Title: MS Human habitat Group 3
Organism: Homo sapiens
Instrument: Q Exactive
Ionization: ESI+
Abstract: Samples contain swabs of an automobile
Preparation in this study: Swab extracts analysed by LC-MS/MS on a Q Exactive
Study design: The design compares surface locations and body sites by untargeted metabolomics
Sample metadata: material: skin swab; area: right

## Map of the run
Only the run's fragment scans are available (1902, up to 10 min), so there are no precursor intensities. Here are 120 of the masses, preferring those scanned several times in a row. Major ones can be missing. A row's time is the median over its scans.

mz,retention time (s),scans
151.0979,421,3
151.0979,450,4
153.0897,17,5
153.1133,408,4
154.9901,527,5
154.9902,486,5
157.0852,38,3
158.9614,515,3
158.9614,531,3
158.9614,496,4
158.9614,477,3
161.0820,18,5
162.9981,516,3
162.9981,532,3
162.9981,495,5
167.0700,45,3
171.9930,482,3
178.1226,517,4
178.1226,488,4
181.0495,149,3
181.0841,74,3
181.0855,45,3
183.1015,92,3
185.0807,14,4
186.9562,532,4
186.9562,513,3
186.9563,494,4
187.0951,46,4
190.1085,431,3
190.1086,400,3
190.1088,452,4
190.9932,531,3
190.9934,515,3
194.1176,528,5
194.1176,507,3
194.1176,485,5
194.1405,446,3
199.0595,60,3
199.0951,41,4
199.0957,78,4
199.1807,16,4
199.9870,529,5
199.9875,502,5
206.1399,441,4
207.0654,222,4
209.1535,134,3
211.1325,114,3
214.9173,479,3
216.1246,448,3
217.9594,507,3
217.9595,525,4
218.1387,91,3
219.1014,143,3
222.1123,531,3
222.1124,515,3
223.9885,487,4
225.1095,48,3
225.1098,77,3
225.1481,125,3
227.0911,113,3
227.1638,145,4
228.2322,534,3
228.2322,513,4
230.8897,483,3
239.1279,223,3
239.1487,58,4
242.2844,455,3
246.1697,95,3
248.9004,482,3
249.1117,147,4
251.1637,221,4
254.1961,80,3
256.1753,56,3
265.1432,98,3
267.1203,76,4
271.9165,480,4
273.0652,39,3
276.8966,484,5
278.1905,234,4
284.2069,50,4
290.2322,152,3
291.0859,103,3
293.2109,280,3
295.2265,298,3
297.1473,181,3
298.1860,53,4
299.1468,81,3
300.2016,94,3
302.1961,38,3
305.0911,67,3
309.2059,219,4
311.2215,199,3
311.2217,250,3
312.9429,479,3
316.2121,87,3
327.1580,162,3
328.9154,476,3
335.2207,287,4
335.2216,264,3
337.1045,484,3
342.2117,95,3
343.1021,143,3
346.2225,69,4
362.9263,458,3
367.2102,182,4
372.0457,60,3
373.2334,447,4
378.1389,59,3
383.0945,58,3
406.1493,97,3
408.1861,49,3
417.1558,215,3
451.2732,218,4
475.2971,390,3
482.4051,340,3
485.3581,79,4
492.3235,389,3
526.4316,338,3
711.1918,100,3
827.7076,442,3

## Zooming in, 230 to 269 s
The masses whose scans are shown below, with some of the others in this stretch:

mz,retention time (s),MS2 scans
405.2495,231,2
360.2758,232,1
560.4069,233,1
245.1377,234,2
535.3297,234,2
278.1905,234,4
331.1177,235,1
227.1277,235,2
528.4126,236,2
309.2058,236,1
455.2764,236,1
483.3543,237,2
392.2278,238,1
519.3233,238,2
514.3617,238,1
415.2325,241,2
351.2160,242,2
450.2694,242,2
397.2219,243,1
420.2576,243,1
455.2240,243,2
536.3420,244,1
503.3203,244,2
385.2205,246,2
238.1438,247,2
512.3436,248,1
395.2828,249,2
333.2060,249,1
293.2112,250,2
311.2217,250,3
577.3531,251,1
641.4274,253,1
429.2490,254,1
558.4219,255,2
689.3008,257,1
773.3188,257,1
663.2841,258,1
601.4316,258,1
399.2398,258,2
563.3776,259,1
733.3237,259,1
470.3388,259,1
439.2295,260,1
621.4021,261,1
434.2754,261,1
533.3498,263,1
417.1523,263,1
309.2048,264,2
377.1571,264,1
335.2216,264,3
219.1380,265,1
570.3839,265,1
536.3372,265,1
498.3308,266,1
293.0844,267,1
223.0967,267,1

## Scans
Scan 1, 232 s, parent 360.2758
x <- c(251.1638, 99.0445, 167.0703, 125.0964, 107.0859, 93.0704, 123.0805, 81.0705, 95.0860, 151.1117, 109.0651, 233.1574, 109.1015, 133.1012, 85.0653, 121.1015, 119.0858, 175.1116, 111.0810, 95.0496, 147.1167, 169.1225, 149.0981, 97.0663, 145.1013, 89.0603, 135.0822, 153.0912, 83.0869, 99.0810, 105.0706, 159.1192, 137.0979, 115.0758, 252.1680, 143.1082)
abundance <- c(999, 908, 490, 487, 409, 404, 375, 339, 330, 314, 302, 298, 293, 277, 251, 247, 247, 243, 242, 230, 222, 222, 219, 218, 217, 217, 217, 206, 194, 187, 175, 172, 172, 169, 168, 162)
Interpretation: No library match. Ranked ion formulas (unconfirmed): C19H38NO5+ 0.27. By mass alone: 147.1167 C11H15+, 145.1013 C11H13+, 125.0964 C8H13O+, 123.0805 C8H11O+, 121.1015 C9H13+, 119.0858 C9H11+, 115.0758 C6H11O2+, 111.0810 C7H11O+, 109.1015 C8H13+, 109.0651 C7H9O+, 107.0859 C8H11+, 105.0706 C8H9+, 99.0810 C6H11O+, 99.0445 C5H7O2+, 95.0860 C7H11+, 95.0496 C6H7O+, 93.0704 C7H9+, 89.0603 C4H9O2+, 85.0653 C5H9O+, 81.0705 C6H9+. Often a marker: 89.0603 (polyethylene glycol unit); isomers are possible.

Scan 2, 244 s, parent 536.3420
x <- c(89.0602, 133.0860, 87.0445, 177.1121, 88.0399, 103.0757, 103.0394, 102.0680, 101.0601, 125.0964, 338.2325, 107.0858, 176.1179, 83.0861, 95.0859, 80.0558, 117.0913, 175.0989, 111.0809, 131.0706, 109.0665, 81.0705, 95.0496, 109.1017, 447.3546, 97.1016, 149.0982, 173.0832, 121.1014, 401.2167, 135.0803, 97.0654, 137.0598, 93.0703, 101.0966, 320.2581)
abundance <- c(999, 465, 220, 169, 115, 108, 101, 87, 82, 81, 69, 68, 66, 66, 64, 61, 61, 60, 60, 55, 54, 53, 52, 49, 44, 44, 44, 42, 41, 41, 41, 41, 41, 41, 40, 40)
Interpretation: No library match. Ranked ion formulas (unconfirmed): C26H50NO10+ 0.69. Under C26H50NO10+: assigned product ions: 177.1121 C8H17O4+, 137.0598 C8H9O2+, 135.0803 C9H11O+, 131.0706 C6H11O3+, 125.0964 C8H13O+, 121.1014 C9H13+, 117.0913 C6H13O2+, 111.0809 C7H11O+, 109.1017 C8H13+, 107.0858 C8H11+, 103.0757 C5H11O2+, 103.0394 C4H7O3+, 101.0966 C6H13O+, 101.0601 C5H9O2+, 97.1016 C7H13+, 97.0654 C6H9O+, 95.0859 C7H11+, 95.0496 C6H7O+, 93.0703 C7H9+, 89.0602 C4H9O2+, 87.0445 C4H7O2+, 83.0861 C6H11+, 81.0705 C6H9+.

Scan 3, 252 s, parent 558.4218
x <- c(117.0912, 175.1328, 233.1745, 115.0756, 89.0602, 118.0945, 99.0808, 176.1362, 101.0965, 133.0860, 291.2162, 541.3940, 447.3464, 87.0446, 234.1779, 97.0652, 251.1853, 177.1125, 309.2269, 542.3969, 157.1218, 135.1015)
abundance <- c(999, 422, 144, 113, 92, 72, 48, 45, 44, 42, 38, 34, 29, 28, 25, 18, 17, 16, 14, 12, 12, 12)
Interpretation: [M+NH4]+ of C27H56O10; best candidate, uncertain: PPG (9), CC(O)COC(C)COC(C)COC(C)COC(C)COC(C)COC(C)COC(C)COC(C)CO. Class: Organooxygen compounds.
Peaks: 233.1745: C12H25O4+; 175.1328: C9H19O3+; 117.0912: C6H13O2+; 115.0756: C6H11O2+; 101.0965: C6H13O+; 99.0808: C6H11O+; 89.0602: C4H9O2+
Chance of each structure for C27H56O10 [M+NH4]+: PPG (9), CC(O)COC(C)COC(C)COC(C)COC(C)COC(C)COC(C)COC(C)COC(C)CO, p=0.66; not listed, p=0.34

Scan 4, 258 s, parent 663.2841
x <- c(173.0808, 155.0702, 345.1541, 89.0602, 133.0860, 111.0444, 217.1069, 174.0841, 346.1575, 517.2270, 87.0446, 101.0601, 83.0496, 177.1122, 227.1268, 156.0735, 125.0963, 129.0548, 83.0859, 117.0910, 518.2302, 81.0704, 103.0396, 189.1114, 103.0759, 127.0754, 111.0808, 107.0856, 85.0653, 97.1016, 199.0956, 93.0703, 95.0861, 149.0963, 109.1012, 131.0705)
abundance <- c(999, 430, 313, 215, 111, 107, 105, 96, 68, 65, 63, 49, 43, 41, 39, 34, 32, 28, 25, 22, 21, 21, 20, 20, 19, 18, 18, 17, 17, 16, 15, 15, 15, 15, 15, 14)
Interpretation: Best ion formula, uncertain: C30H47O16+. This ion alone may not settle the call.
Peaks: 517.2270: C24H37O12+; 345.1541: C16H25O8+; 217.1069: C10H17O5+; 177.1122: C8H17O4+; 173.0808: C8H13O4+; 155.0702: C8H11O3+; 111.0444: C6H7O2+; 101.0601: C5H9O2+; 89.0602: C4H9O2+; 87.0446: C4H7O2+; 83.0496: C5H7O+

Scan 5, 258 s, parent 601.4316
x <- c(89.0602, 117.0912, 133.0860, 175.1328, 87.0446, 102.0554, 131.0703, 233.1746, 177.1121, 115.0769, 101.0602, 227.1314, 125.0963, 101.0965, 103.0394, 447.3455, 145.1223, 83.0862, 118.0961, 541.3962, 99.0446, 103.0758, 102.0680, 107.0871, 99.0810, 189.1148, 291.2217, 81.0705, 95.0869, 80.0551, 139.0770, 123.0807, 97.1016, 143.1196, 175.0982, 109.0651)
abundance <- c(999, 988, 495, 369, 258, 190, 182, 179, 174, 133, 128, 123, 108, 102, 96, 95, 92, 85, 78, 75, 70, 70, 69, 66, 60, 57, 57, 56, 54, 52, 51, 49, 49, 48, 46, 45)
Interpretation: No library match. Formula: undetermined. By mass alone: 125.0963 C8H13O+, 117.0912 C6H13O2+, 103.0758 C5H11O2+, 103.0394 C4H7O3+, 102.0554 C4H8NO2+, 101.0965 C6H13O+, 101.0602 C5H9O2+, 99.0810 C6H11O+, 99.0446 C5H7O2+, 89.0602 C4H9O2+, 87.0446 C4H7O2+, 83.0862 C6H11+, 81.0705 C6H9+. Often a marker: 89.0602 (polyethylene glycol unit); isomers are possible.

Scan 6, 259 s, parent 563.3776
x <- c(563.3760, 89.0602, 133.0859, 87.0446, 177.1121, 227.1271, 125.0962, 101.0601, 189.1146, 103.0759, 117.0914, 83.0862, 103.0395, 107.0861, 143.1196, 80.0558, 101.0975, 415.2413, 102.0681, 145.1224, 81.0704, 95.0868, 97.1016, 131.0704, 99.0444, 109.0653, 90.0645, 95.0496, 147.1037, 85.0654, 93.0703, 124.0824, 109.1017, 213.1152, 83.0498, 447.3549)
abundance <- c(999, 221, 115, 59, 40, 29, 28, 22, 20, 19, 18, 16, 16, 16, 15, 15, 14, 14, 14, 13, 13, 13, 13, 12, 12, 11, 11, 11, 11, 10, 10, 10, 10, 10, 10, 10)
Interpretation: Comes out with scan 3, and together they fit one molecule, C27H56O10, as [M+NH4]+ there and [M+Na]+ here. [M+Na]+ of C27H56O10; best candidate, uncertain: PPG (9), CC(O)COC(C)COC(C)COC(C)COC(C)COC(C)COC(C)COC(C)COC(C)CO. Class: Organooxygen compounds. This ion alone may not settle the call.
Peaks: 563.3760: precursor; 227.1271: C12H19O4+; 177.1121: C8H17O4+; 145.1224: C8H17O2+; 131.0704: C6H11O3+; 125.0962: C8H13O+; 117.0914: C6H13O2+; 109.1017: C8H13+; 109.0653: C7H9O+; 107.0861: C8H11+; 103.0759: C5H11O2+; 103.0395: C4H7O3+; 101.0601: C5H9O2+; 99.0444: C5H7O2+; 97.1016: C7H13+; 95.0496: C6H7O+; 93.0703: C7H9+; 89.0602: C4H9O2+; 87.0446: C4H7O2+; 85.0654: C5H9O+; 83.0862: C6H11+; 83.0498: C5H7O+; 81.0704: C6H9+

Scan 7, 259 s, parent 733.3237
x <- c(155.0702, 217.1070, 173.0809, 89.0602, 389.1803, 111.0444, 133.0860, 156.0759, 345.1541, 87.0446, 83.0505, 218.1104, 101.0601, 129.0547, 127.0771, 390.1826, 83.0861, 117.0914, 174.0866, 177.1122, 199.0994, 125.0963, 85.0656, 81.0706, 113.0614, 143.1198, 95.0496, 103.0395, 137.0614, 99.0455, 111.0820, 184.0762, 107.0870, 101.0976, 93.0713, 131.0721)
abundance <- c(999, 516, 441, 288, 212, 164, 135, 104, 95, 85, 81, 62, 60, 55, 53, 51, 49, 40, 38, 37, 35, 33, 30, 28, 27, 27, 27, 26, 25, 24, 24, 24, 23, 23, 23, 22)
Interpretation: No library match. Ranked ion formulas (unconfirmed): C32H54NaO17+ 0.47. By mass alone: 111.0444 C6H7O2+, 101.0601 C5H9O2+, 89.0602 C4H9O2+, 87.0446 C4H7O2+. Often a marker: 89.0602 (polyethylene glycol unit); isomers are possible.

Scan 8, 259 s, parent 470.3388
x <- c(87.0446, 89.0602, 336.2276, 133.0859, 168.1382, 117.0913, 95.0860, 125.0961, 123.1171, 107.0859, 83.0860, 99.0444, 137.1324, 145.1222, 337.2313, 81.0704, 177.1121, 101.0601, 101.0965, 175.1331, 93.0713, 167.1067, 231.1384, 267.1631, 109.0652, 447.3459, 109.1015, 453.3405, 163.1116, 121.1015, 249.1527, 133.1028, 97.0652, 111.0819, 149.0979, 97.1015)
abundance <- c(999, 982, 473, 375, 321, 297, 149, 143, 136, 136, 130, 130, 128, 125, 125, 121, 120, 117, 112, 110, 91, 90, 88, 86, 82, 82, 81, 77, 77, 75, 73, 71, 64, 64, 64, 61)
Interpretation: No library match. Formula: undetermined. By mass alone: 137.1324 C10H17+, 123.1171 C9H15+, 121.1015 C9H13+, 117.0913 C6H13O2+, 109.1015 C8H13+, 109.0652 C7H9O+, 107.0859 C8H11+, 101.0965 C6H13O+, 101.0601 C5H9O2+, 99.0444 C5H7O2+, 97.1015 C7H13+, 97.0652 C6H9O+, 95.0860 C7H11+, 89.0602 C4H9O2+, 87.0446 C4H7O2+, 83.0860 C6H11+, 81.0704 C6H9+. Often a marker: 89.0602 (polyethylene glycol unit); isomers are possible.

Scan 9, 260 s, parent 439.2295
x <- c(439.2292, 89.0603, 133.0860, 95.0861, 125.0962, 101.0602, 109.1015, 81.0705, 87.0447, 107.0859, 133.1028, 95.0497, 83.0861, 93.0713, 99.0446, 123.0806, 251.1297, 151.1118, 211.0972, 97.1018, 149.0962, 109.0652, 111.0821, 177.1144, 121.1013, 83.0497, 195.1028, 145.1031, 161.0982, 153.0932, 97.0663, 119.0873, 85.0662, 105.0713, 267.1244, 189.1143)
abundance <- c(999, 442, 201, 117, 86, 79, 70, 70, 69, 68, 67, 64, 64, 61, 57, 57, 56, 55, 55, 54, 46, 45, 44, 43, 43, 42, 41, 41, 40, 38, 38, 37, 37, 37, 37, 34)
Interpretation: Best ion formula, uncertain: C21H36NaO8+.
Peaks: 439.2292: precursor; 267.1244: C14H19O5+; 211.0972: C11H15O4+; 195.1028: C11H15O3+; 151.1118: C10H15O+; 149.0962: C10H13O+; 125.0962: C8H13O+; 123.0806: C8H11O+; 121.1013: C9H13+; 109.1015: C8H13+; 109.0652: C7H9O+; 107.0859: C8H11+; 101.0602: C5H9O2+; 99.0446: C5H7O2+; 97.1018: C7H13+; 95.0861: C7H11+; 95.0497: C6H7O+; 89.0603: C4H9O2+; 87.0447: C4H7O2+; 83.0861: C6H11+; 83.0497: C5H7O+; 81.0705: C6H9+

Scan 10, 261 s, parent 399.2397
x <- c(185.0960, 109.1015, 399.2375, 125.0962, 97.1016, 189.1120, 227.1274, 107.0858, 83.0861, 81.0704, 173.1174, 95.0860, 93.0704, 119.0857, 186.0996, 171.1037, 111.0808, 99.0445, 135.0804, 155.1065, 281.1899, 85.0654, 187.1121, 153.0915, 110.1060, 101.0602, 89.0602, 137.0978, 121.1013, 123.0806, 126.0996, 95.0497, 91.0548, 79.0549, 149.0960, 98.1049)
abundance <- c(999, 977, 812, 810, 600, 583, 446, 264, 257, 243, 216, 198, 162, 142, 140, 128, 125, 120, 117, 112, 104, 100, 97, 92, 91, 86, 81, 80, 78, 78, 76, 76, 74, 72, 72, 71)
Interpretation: Ion C21H35O7+, likely [M+H]+ of C21H34O7; structure open.
Peaks: 399.2375: precursor; 281.1899: C20H25O+; 227.1274: C12H19O4+; 189.1120: C9H17O4+; 187.1121: C13H15O+; 185.0960: C13H13O+; 173.1174: C9H17O3+; 155.1065: C9H15O2+; 153.0915: C9H13O2+; 149.0960: C10H13O+; 135.0804: C9H11O+; 125.0962: C8H13O+; 123.0806: C8H11O+; 121.1013: C9H13+; 119.0857: C9H11+; 111.0808: C7H11O+; 109.1015: C8H13+; 107.0858: C8H11+; 101.0602: C5H9O2+; 99.0445: C5H7O2+; 97.1016: C7H13+; 95.0860: C7H11+; 95.0497: C6H7O+; 93.0704: C7H9+; 91.0548: C7H7+; 89.0602: C4H9O2+; 85.0654: C5H9O+; 83.0861: C6H11+; 81.0704: C6H9+; 79.0549: C6H7+

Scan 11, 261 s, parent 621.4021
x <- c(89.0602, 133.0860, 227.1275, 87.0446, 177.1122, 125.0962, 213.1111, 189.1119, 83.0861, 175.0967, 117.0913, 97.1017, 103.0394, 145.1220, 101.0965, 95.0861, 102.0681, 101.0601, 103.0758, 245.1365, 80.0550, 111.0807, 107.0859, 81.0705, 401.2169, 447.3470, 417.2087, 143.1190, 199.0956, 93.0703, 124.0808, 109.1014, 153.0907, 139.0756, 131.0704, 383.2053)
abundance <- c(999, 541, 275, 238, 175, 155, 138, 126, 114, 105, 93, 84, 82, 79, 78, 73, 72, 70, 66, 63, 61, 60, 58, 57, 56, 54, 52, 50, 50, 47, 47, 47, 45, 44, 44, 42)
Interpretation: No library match. Formula: undetermined. By mass alone: 125.0962 C8H13O+, 117.0913 C6H13O2+, 111.0807 C7H11O+, 107.0859 C8H11+, 103.0758 C5H11O2+, 103.0394 C4H7O3+, 101.0965 C6H13O+, 101.0601 C5H9O2+, 97.1017 C7H13+, 95.0861 C7H11+, 89.0602 C4H9O2+, 87.0446 C4H7O2+, 83.0861 C6H11+, 81.0705 C6H9+. Often a marker: 89.0602 (polyethylene glycol unit); isomers are possible.

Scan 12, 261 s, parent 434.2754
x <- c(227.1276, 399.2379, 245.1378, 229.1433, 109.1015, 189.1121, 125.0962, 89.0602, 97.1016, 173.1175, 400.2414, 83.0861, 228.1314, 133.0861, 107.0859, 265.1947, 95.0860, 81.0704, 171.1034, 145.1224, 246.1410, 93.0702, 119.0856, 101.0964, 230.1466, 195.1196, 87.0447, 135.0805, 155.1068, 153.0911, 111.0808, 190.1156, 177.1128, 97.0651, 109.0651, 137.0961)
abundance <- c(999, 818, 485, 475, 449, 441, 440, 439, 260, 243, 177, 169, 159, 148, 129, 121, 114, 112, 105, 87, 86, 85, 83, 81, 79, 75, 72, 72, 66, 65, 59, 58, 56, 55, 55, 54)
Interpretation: Ion C21H40NO8+, likely [M+NH4]+ of C21H36O8; structure open.
Peaks: 399.2379: C21H35O7+; 245.1378: C12H21O5+; 229.1433: C12H21O4+; 227.1276: C12H19O4+; 189.1121: C9H17O4+; 177.1128: C8H17O4+; 173.1175: C9H17O3+; 155.1068: C9H15O2+; 153.0911: C9H13O2+; 145.1224: C8H17O2+; 137.0961: C9H13O+; 135.0805: C9H11O+; 125.0962: C8H13O+; 119.0856: C9H11+; 111.0808: C7H11O+; 109.1015: C8H13+; 109.0651: C7H9O+; 107.0859: C8H11+; 101.0964: C6H13O+; 97.1016: C7H13+; 97.0651: C6H9O+; 95.0860: C7H11+; 93.0702: C7H9+; 89.0602: C4H9O2+; 87.0447: C4H7O2+; 83.0861: C6H11+; 81.0704: C6H9+

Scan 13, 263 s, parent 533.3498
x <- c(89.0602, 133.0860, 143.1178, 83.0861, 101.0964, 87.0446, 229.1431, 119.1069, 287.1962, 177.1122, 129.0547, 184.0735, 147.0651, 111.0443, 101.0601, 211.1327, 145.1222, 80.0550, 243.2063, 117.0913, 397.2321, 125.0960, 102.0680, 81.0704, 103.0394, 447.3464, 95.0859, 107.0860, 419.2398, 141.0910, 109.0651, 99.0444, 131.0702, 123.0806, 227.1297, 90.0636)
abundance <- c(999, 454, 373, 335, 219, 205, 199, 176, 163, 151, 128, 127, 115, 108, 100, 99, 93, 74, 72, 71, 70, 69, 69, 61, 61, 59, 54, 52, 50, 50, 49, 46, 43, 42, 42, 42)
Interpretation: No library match. Formula: undetermined. By mass alone: 129.0547 C6H9O3+, 119.1069 C6H15O2+, 117.0913 C6H13O2+, 111.0443 C6H7O2+, 107.0860 C8H11+, 103.0394 C4H7O3+, 101.0964 C6H13O+, 101.0601 C5H9O2+, 95.0859 C7H11+, 89.0602 C4H9O2+, 87.0446 C4H7O2+, 83.0861 C6H11+, 81.0704 C6H9+. Often a marker: 89.0602 (polyethylene glycol unit); isomers are possible.

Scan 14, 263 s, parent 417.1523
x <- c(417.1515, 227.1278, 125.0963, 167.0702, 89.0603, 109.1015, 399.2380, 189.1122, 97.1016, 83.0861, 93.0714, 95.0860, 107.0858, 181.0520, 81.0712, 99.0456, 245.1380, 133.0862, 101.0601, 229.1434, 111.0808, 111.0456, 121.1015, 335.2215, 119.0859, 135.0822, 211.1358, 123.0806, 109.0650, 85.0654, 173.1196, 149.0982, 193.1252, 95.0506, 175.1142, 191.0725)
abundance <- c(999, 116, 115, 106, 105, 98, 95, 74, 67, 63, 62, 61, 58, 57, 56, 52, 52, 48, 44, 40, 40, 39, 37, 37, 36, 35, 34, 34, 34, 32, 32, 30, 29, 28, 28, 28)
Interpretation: Ion C20H26NaO8+, likely [M+Na]+ of C20H26O8; structure open. This ion alone may not settle the call.
Peaks: 417.1515: precursor; 245.1380: C12H21O5+; 229.1434: C12H21O4+; 227.1278: C12H19O4+; 189.1122: C9H17O4+; 167.0702: C9H11O3+; 125.0963: C8H13O+; 123.0806: C8H11O+; 121.1015: C9H13+; 119.0859: C9H11+; 111.0808: C7H11O+; 109.1015: C8H13+; 109.0650: C7H9O+; 107.0858: C8H11+; 101.0601: C5H9O2+; 97.1016: C7H13+; 95.0860: C7H11+; 89.0603: C4H9O2+; 85.0654: C5H9O+; 83.0861: C6H11+

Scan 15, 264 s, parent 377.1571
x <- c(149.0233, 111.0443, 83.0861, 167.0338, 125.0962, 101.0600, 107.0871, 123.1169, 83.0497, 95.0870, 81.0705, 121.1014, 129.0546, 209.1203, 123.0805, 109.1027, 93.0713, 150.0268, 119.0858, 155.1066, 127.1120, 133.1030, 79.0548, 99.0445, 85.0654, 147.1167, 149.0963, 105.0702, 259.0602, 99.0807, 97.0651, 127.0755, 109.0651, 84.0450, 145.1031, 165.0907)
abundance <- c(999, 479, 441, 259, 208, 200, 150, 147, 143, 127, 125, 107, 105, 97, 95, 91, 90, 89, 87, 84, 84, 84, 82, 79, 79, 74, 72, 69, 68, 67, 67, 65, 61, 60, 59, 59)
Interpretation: Best ion formula, uncertain: C20H25O7+. This ion alone may not settle the call.
Peaks: 259.0602: C14H11O5+; 167.0338: C8H7O4+; 165.0907: C10H13O2+; 155.1066: C9H15O2+; 149.0963: C10H13O+; 149.0233: C8H5O3+; 147.1167: C11H15+; 129.0546: C6H9O3+; 127.1120: C8H15O+; 127.0755: C7H11O2+; 125.0962: C8H13O+; 123.1169: C9H15+; 123.0805: C8H11O+; 121.1014: C9H13+; 119.0858: C9H11+; 111.0443: C6H7O2+; 109.0651: C7H9O+; 105.0702: C8H9+; 101.0600: C5H9O2+; 99.0807: C6H11O+; 99.0445: C5H7O2+; 97.0651: C6H9O+; 85.0654: C5H9O+; 83.0861: C6H11+; 83.0497: C5H7O+; 81.0705: C6H9+; 79.0548: C6H7+

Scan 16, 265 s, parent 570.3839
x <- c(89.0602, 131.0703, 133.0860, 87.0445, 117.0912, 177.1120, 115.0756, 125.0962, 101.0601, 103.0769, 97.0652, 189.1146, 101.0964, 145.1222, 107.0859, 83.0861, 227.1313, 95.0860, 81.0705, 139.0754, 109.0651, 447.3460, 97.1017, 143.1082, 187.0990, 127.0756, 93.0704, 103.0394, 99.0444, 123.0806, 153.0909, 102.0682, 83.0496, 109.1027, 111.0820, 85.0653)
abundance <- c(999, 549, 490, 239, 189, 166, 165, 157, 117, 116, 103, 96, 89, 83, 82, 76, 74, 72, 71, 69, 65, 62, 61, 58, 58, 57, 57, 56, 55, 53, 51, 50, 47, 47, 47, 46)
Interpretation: Best ion formula, uncertain: C27H56NO11+.
Peaks: 177.1120: C8H17O4+; 153.0909: C9H13O2+; 145.1222: C8H17O2+; 139.0754: C8H11O2+; 131.0703: C6H11O3+; 127.0756: C7H11O2+; 125.0962: C8H13O+; 123.0806: C8H11O+; 117.0912: C6H13O2+; 115.0756: C6H11O2+; 109.0651: C7H9O+; 107.0859: C8H11+; 103.0394: C4H7O3+; 101.0964: C6H13O+; 101.0601: C5H9O2+; 99.0444: C5H7O2+; 97.1017: C7H13+; 97.0652: C6H9O+; 95.0860: C7H11+; 93.0704: C7H9+; 89.0602: C4H9O2+; 87.0445: C4H7O2+; 85.0653: C5H9O+; 83.0861: C6H11+; 83.0496: C5H7O+; 81.0705: C6H9+

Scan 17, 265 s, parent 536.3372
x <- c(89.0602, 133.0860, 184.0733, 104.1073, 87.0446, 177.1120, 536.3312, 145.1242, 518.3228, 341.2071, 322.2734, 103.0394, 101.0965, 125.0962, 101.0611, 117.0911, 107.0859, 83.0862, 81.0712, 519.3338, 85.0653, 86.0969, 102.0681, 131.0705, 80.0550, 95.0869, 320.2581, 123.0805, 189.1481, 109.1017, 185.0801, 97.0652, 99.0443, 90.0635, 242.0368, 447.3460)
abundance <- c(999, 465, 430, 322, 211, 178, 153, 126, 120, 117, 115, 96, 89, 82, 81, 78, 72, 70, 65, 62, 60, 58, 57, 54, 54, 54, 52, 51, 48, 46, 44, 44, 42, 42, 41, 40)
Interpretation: Tentatively the lipid LPC 18:2;O (C26H50NO8P, [M+H]+). A better scan would help confirm this.
Peaks: 536.3312: precursor; 518.3228: C26H49NO7P+; 322.2734: C20H36NO2+; 320.2581: C20H34NO2+; 189.1481: C10H21O3+; 185.0801: C9H13O4+; 184.0733: C5H15NO4P+; 177.1120: C8H17O4+; 131.0705: C6H11O3+; 125.0962: C8H13O+; 123.0805: C8H11O+; 117.0911: C6H13O2+; 109.1017: C8H13+; 107.0859: C8H11+; 104.1073: C5H14NO+; 103.0394: C4H7O3+; 101.0965: C6H13O+; 99.0443: C5H7O2+; 97.0652: C6H9O+; 89.0602: C4H9O2+; 87.0446: C4H7O2+; 86.0969: C5H12N+; 85.0653: C5H9O+; 83.0862: C6H11+

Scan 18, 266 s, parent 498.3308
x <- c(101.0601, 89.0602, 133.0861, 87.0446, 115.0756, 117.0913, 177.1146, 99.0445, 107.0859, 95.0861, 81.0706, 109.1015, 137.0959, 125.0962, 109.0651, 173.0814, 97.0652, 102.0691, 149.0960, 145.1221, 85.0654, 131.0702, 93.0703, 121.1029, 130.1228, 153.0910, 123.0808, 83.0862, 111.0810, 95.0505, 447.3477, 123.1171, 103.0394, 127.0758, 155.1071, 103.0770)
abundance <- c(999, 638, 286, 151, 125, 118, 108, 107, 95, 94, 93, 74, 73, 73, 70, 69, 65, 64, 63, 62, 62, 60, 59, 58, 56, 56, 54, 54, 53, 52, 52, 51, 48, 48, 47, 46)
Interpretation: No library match. Formula: undetermined. By mass alone: 130.1228 C7H16NO+, 125.0962 C8H13O+, 123.1171 C9H15+, 123.0808 C8H11O+, 117.0913 C6H13O2+, 115.0756 C6H11O2+, 111.0810 C7H11O+, 109.1015 C8H13+, 109.0651 C7H9O+, 107.0859 C8H11+, 101.0601 C5H9O2+, 99.0445 C5H7O2+, 97.0652 C6H9O+, 95.0861 C7H11+, 93.0703 C7H9+, 89.0602 C4H9O2+, 87.0446 C4H7O2+, 85.0654 C5H9O+, 83.0862 C6H11+, 81.0706 C6H9+. Often a marker: 89.0602 (polyethylene glycol unit); isomers are possible.

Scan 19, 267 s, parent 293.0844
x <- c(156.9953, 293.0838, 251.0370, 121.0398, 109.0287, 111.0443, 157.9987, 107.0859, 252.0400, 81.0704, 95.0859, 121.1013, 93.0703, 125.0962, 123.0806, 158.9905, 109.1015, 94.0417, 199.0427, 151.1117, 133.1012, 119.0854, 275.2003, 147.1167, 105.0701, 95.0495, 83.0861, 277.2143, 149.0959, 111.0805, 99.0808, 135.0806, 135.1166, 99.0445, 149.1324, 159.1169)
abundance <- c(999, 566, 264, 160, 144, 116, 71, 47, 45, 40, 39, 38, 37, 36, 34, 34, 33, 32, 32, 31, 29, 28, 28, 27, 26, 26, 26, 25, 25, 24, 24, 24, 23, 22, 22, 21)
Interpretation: [M+H]+ of C15H16O4S; best candidate, uncertain: 4-((4-Isopropoxyphenyl)sulfonyl)phenol, CC(C)Oc1ccc(S(=O)(=O)c2ccc(O)cc2)cc1. Class: Benzene and substituted derivatives.
Peaks: 293.0838: precursor; 251.0370: C12H11O4S+; 156.9953: C6H5O3S+; 111.0443: C6H7O2+; 109.0287: C6H5O2+; 107.0859: C8H11+
Chance of each structure for C15H16O4S [M+H]+: 4-((4-Isopropoxyphenyl)sulfonyl)phenol, CC(C)Oc1ccc(S(=O)(=O)c2ccc(O)cc2)cc1, p=0.58; not listed, p=0.42

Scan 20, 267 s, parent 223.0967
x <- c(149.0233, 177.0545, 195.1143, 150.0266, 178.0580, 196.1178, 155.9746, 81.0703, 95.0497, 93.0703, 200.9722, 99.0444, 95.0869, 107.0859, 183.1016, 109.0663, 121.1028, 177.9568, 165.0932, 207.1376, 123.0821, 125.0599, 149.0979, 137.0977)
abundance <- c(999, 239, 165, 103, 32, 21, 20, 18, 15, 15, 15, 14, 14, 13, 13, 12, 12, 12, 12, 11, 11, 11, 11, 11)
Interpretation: [M+H]+ of C12H14O4, probably Diethyl phthalate, CCOC(=O)c1ccccc1C(=O)OCC.
Peaks: 177.0545: C10H9O3+; 149.0233: C8H5O3+
Chance of each structure for C12H14O4 [M+H]+: Diethyl phthalate, CCOC(=O)c1ccccc1C(=O)OCC, p=0.84; not listed, p=0.16

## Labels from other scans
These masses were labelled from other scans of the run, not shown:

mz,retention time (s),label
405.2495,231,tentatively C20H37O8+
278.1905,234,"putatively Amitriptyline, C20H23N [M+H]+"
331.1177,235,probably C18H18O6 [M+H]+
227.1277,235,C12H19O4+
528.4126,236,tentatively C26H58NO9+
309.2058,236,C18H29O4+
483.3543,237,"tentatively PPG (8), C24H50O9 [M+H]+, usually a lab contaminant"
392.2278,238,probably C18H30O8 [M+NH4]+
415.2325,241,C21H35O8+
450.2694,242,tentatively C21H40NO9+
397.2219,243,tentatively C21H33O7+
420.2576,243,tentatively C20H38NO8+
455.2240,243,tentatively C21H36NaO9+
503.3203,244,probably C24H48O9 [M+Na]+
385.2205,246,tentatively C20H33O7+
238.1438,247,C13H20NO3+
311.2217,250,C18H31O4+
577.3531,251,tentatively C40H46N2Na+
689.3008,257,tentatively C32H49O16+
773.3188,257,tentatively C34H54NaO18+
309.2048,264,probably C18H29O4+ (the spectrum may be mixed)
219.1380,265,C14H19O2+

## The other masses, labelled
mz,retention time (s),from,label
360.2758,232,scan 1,unknown
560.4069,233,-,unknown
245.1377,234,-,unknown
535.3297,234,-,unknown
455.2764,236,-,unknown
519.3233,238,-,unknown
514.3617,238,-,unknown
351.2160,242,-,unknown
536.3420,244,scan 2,unknown
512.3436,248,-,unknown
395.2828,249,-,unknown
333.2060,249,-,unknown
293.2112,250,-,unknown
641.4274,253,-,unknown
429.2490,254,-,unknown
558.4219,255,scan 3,"tentatively PPG (9), C27H56O10 [M+NH4]+, usually a lab contaminant"
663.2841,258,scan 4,tentatively C30H47O16+
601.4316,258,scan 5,unknown
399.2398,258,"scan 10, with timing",probably [M+H-H2O]+ of the molecule that gives 434.2754 (C21H36O8)
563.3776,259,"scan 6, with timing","probably [M+Na]+ of the molecule that gives 558.4219 (tentatively PPG (9)), usually a lab contaminant"
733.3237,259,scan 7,unknown
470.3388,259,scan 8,unknown
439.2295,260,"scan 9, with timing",probably [M+Na]+ of the molecule that gives 434.2754 (C21H36O8)
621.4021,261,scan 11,unknown
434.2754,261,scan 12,probably C21H36O8 [M+NH4]+
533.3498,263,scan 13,unknown
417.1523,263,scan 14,probably C20H26O8 [M+Na]+
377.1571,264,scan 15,tentatively C20H25O7+
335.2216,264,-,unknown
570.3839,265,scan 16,tentatively C27H56NO11+
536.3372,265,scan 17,"tentatively LPC 18:2;O, C26H50NO8P [M+H]+"
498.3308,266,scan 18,unknown
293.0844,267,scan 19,"tentatively 4-((4-Isopropoxyphenyl)sulfonyl)phenol, C15H16O4S [M+H]+, usually a lab contaminant"
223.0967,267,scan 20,"likely Diethyl phthalate, C12H14O4 [M+H]+, usually a lab contaminant"

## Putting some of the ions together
- At 255 s, 2 masses probably come from one molecule, tentatively PPG (9) (C27H56O10), usually a lab contaminant: 558.4219 [M+NH4]+ and 563.3776 [M+Na]+.
- At 261 s, 3 masses probably come from one molecule, C21H36O8: 434.2754 [M+NH4]+, 439.2295 [M+Na]+ and 399.2398 [M+H-H2O]+.